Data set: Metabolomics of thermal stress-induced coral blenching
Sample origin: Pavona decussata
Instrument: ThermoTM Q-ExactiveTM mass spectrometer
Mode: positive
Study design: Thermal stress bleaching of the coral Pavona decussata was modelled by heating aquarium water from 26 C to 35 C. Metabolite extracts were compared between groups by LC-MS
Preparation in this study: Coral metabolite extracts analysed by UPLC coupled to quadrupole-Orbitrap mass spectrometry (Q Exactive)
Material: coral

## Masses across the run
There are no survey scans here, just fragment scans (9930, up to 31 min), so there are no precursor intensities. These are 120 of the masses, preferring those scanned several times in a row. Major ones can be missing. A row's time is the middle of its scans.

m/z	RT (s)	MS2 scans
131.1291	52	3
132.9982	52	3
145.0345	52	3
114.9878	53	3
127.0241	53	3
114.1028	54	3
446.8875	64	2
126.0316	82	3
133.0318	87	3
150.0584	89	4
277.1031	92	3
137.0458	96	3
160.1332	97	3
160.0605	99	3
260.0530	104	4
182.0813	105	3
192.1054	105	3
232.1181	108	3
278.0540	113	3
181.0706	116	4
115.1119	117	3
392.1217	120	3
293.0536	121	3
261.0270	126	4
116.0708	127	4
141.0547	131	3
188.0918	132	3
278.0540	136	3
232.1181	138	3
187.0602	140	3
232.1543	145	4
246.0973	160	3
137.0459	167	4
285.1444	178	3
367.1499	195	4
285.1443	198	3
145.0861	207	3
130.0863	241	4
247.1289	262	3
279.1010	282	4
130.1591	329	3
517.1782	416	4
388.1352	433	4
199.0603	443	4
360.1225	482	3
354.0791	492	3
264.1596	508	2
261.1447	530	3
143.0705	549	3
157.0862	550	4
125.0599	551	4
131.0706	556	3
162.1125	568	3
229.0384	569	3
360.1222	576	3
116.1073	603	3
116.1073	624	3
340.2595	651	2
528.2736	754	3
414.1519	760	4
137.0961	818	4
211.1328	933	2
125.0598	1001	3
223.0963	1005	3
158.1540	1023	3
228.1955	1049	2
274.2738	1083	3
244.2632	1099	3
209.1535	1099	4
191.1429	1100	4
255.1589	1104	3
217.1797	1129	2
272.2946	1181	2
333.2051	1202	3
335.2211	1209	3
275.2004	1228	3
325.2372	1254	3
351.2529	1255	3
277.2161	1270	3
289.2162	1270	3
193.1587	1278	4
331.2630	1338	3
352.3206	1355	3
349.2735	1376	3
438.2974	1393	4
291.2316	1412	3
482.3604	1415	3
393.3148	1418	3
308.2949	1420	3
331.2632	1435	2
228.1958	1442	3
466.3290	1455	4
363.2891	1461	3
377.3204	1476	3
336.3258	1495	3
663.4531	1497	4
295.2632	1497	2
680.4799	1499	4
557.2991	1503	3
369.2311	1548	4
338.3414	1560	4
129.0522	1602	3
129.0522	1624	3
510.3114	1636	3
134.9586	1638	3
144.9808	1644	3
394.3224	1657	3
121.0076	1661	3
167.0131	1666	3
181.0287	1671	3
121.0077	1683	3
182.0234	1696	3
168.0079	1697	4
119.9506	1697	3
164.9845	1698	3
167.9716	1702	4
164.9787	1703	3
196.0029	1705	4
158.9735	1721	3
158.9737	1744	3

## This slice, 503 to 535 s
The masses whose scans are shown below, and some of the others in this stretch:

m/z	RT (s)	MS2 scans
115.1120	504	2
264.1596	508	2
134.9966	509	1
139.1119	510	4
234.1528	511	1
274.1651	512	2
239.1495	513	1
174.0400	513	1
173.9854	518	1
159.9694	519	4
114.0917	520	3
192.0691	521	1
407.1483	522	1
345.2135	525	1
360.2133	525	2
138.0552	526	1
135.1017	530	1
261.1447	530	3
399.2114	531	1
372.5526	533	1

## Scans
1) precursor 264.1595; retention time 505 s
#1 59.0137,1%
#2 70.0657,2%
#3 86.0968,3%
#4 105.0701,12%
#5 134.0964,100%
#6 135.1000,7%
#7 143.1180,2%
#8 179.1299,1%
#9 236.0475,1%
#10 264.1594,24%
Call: Ion formula probably C15H22NO3+. Confidence 0.76.
Peak assignments: 105.0701 C8H9+; 134.0964 C9H12N+; 264.1594 C15H22NO3+ precursor

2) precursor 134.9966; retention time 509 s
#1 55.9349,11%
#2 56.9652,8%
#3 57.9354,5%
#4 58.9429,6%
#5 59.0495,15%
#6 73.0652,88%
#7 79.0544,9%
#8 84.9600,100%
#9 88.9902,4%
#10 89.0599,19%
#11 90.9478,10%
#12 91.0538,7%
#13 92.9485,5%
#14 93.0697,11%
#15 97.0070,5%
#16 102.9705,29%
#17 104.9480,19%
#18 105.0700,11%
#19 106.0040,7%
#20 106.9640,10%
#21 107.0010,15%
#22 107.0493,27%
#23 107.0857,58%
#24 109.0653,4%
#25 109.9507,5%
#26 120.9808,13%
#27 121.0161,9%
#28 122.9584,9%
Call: Likely metal adduct ion. Confidence 0.83.

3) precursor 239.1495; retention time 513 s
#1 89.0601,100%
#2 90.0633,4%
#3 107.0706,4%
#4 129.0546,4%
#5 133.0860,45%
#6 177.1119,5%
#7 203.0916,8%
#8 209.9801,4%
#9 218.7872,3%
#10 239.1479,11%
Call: Likely pentaethylene glycol, OCCOCCOCCOCCOCCO (C10H22O6, [M+H]+). Confidence 0.88. Likely class: Organooxygen compounds.
Structure candidates for C10H22O6 [M+H]+, most likely first: pentaethylene glycol, OCCOCCOCCOCCOCCO: 88%; something else: 12%
Peak assignments: 89.0601 C4H9O2+ from *CCOCCO; 107.0706 C4H11O3+ from *OCCOCCO; 133.0860 C6H13O3+ from *CCOCCOCCO; 177.1119 C8H17O4+ from *CCOCCOCCOCCO; 239.1479 C10H23O6+ precursor

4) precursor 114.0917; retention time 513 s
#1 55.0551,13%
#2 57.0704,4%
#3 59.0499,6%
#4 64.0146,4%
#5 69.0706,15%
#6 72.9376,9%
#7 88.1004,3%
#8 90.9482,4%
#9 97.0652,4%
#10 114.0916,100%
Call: Ion formula C6H12NO+; adduct and structure open. Confidence 1.00.
Peak assignments: 55.0551 C4H7+; 57.0704 C4H9+; 59.0499 C3H7O+; 69.0706 C5H9+; 97.0652 C6H9O+; 114.0916 C6H12NO+ precursor

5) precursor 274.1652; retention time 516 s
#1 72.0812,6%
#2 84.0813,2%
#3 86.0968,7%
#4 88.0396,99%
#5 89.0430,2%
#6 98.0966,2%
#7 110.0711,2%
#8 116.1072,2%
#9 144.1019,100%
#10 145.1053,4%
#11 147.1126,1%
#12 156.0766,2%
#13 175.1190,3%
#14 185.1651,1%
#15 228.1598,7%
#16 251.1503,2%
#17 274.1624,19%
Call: Ion formula probably C13H24NO5+. Confidence 0.50.
Peak assignments: 72.0812 C4H10N+; 86.0968 C5H12N+; 88.0396 C3H6NO2+; 144.1019 C7H14NO2+; 228.1598 C12H22NO3+; 274.1624 C13H24NO5+ precursor

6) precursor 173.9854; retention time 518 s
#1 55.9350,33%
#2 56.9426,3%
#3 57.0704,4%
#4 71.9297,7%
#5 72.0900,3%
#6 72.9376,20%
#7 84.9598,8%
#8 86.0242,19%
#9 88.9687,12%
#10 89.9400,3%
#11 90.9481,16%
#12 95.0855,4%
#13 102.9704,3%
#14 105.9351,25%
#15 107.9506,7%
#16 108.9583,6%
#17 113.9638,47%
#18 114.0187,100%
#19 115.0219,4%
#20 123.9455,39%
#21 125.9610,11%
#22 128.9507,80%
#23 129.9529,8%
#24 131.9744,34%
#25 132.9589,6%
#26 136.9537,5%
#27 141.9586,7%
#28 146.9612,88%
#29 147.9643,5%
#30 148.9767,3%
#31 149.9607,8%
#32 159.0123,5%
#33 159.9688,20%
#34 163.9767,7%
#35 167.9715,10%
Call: Likely inorganic or metal-containing ion. Confidence 0.80.

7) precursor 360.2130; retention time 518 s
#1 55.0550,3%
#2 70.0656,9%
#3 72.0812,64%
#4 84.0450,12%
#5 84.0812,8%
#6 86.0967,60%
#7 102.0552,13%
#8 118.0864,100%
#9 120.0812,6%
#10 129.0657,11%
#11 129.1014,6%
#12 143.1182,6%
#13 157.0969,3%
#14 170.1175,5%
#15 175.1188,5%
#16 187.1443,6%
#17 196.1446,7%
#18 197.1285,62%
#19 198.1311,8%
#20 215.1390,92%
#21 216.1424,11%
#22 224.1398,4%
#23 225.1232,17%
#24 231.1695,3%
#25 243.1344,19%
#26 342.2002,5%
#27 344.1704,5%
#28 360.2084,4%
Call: [M+H]+ of C16H29N3O6; a weak lead is Glu-Ile-Val, CCC(C)C(NC(=O)C(N)CCC(=O)O)C(=O)NC(C(=O)O)C(C)C or something close to it. Confidence 0.51. Likely class: Polypeptides.
Structure candidates for C16H29N3O6 [M+H]+, most likely first: Glu-Ile-Val, CCC(C)C(NC(=O)C(N)CCC(=O)O)C(=O)NC(C(=O)O)C(C)C: 34%; Glu-Leu-Val, CC(C)CC(NC(=O)C(N)CCC(=O)O)C(=O)NC(C(=O)O)C(C)C: 9%; something else: 57%
Peak assignments: 70.0656 C4H8N+; 72.0812 C4H10N+; 84.0450 C4H6NO+; 84.0812 C5H10N+; 86.0967 C5H12N+; 102.0552 C4H8NO2+; 118.0864 C5H12NO2+; 120.0812 C8H10N+; 129.0657 C5H9N2O2+; 143.1182 C7H15N2O+; 170.1175 C9H16NO2+; 187.1443 C9H19N2O2+; 196.1446 C10H18N3O+; 197.1285 C10H17N2O2+; 215.1390 C10H19N2O3+; 225.1232 C11H17N2O3+; 243.1344 C11H19N2O4+

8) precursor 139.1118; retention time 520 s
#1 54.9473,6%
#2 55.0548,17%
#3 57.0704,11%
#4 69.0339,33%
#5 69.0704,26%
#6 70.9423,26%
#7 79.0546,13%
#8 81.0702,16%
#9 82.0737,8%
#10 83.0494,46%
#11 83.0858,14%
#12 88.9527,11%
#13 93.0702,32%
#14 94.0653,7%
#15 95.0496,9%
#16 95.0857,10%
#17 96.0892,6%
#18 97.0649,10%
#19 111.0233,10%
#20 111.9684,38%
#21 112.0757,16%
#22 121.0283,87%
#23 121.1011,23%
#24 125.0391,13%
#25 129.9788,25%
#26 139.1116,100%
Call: Ion formula C9H15O+; adduct and structure open. Confidence 1.00.
Peak assignments: 55.0548 C4H7+; 57.0704 C4H9+; 69.0339 C4H5O+; 69.0704 C5H9+; 79.0546 C6H7+; 81.0702 C6H9+; 83.0494 C5H7O+; 83.0858 C6H11+; 93.0702 C7H9+; 95.0496 C6H7O+; 95.0857 C7H11+; 97.0649 C6H9O+; 121.1011 C9H13+; 139.1116 C9H15O+ precursor

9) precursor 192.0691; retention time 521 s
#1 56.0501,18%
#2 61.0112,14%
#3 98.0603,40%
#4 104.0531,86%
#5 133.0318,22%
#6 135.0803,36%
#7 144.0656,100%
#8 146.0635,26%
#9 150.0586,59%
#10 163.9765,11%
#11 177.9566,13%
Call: [M+H]+, C7H13NO3S, CSCCC(NC(C)=O)C(=O)O, N-acetyl-dl-methionine [level 2] Could also be CCCC(=O)NC(CS)C(=O)O. (Organic acids and derivatives / Carboxylic acids and derivatives).
Peak assignments: 56.0501 C3H6N+; 61.0112 C2H5S+; 98.0603 C5H8NO+; 104.0531 C4H10NS+; 133.0318 C5H9O2S+; 144.0656 C6H10NO3+; 146.0635 C6H12NOS+; 150.0586 C5H12NO2S+

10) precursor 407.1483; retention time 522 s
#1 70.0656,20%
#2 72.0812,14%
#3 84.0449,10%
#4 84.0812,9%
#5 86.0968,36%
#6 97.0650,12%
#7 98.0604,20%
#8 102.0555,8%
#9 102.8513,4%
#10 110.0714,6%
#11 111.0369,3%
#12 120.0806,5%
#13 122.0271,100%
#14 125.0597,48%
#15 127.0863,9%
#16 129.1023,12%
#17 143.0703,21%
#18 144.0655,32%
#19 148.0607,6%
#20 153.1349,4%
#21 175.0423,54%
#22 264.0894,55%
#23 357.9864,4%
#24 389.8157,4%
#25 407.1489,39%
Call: Small ions: 148.0607 C5H10NO4+, 144.0655 C6H10NO3+, 143.0703 C7H11O3+, 129.1023 C6H13N2O+, 125.0597 C7H9O2+, 110.0714 C5H8N3+, 102.0555 C4H8NO2+, 98.0604 C5H8NO+, 97.0650 C6H9O+, 86.0968 C5H12N+, 84.0812 C5H10N+, 84.0449 C4H6NO+, 72.0812 C4H10N+, 70.0656 C4H8N+.

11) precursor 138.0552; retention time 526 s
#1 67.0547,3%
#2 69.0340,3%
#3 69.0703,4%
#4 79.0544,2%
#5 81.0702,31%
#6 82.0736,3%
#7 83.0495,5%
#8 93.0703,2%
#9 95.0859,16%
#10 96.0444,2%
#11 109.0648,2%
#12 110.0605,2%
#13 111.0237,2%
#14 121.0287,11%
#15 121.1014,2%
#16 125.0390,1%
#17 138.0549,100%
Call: Ion formula probably C7H8NO2+.

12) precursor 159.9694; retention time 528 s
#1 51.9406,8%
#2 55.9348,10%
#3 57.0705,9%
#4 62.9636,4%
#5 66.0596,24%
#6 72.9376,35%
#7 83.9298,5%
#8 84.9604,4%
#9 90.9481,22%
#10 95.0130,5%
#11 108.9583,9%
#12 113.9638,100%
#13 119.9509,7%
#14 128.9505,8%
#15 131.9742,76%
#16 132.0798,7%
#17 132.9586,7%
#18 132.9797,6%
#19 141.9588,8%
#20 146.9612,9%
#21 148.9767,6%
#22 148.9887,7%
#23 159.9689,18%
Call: Likely inorganic or metal-containing ion. Confidence 0.80.

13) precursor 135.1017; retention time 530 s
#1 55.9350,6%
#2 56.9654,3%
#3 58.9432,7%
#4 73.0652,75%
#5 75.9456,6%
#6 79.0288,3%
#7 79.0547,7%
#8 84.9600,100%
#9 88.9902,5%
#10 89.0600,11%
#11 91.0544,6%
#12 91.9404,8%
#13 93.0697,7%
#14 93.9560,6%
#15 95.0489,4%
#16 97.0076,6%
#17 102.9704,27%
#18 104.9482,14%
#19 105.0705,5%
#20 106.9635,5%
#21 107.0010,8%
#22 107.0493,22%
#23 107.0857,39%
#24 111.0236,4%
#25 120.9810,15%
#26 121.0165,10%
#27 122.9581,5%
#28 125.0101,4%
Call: Ion formula C6H15O3+; adduct and structure open. Some main peaks are unassigned, so the spectrum may be mixed.

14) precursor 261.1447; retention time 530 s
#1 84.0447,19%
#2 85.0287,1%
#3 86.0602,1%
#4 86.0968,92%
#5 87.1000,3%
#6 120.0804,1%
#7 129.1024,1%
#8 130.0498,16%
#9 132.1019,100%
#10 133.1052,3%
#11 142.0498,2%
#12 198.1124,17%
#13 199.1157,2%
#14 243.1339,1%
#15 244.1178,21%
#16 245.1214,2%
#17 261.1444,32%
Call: gamma-Glutamylleucine, C11H20N2O5, [M+H]+, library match (level 2). SMILES CC(C)CC(NC(=O)CCC(N)C(=O)O)C(=O)O Isomers are not excluded.
Peak assignments: 84.0447 C4H6NO+; 86.0602 C4H8NO+; 86.0968 C5H12N+; 130.0498 C5H8NO3+; 132.1019 C6H14NO2+; 142.0498 C6H8NO3+; 198.1124 C10H16NO3+; 243.1339 C11H19N2O4+; 244.1178 C11H18NO5+; 261.1444 C11H21N2O5+ precursor

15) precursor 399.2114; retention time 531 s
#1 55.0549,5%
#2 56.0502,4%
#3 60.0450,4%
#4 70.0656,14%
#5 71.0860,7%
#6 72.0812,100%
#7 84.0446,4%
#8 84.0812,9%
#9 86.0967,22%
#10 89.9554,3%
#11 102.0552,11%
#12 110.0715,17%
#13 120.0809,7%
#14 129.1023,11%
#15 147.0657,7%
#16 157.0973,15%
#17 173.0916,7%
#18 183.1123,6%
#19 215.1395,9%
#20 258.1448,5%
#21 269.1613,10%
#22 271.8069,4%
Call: Small ions: 157.0973 C7H13N2O2+, 147.0657 C6H11O4+, 129.1023 C6H13N2O+, 120.0809 C8H10N+, 110.0715 C5H8N3+, 102.0552 C4H8NO2+, 86.0967 C5H12N+, 84.0812 C5H10N+, 72.0812 C4H10N+, 71.0860 C5H11+, 70.0656 C4H8N+.

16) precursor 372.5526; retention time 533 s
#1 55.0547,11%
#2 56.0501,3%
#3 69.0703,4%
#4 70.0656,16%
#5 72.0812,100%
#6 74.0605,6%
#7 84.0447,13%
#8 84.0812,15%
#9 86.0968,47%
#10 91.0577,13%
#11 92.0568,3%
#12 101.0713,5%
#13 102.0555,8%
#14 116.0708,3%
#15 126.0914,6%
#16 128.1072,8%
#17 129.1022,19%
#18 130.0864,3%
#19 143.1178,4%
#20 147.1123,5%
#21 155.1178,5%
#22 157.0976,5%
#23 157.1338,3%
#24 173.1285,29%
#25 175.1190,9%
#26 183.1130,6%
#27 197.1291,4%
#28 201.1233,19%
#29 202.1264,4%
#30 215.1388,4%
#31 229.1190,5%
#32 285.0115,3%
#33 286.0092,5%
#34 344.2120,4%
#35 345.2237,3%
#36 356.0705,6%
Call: Small ions: 129.1022 C6H13N2O+, 128.1072 C7H14NO+, 126.0914 C7H12NO+, 102.0555 C4H8NO2+, 101.0713 C4H9N2O+, 86.0968 C5H12N+, 84.0812 C5H10N+, 84.0447 C4H6NO+, 74.0605 C3H8NO+, 72.0812 C4H10N+, 70.0656 C4H8N+, 55.0547 C4H7+.

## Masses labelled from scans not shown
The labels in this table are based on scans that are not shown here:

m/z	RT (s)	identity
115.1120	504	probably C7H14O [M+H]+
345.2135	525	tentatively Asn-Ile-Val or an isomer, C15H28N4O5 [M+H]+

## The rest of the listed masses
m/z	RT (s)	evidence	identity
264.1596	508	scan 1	tentatively C15H22NO3+
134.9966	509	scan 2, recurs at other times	probably a metal adduct ion (perhaps background, or a peak's tail)
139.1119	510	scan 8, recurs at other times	C9H15O+ (perhaps background, or a peak's tail)
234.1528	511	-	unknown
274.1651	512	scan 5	tentatively C13H24NO5+
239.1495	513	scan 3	likely pentaethylene glycol, C10H22O6 [M+H]+, usually a lab contaminant
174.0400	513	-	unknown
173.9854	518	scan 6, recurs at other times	probably an inorganic or metal-containing ion (perhaps background, or a peak's tail)
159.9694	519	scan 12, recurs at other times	probably an inorganic or metal-containing ion (perhaps background, or a peak's tail)
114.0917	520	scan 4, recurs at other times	C6H12NO+ (perhaps background, or a peak's tail)
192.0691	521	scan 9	putatively N-acetyl-dl-methionine or an isomer, C7H13NO3S [M+H]+
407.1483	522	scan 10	unknown
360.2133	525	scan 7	tentatively Glu-Ile-Val or an isomer, C16H29N3O6 [M+H]+
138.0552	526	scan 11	tentatively C7H8NO2+
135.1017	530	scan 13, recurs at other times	probably C6H15O3+ (the spectrum may be mixed) (perhaps background, or a peak's tail)
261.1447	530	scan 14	putatively gamma-Glutamylleucine or an isomer, C11H20N2O5 [M+H]+
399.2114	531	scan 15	unknown
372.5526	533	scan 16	unknown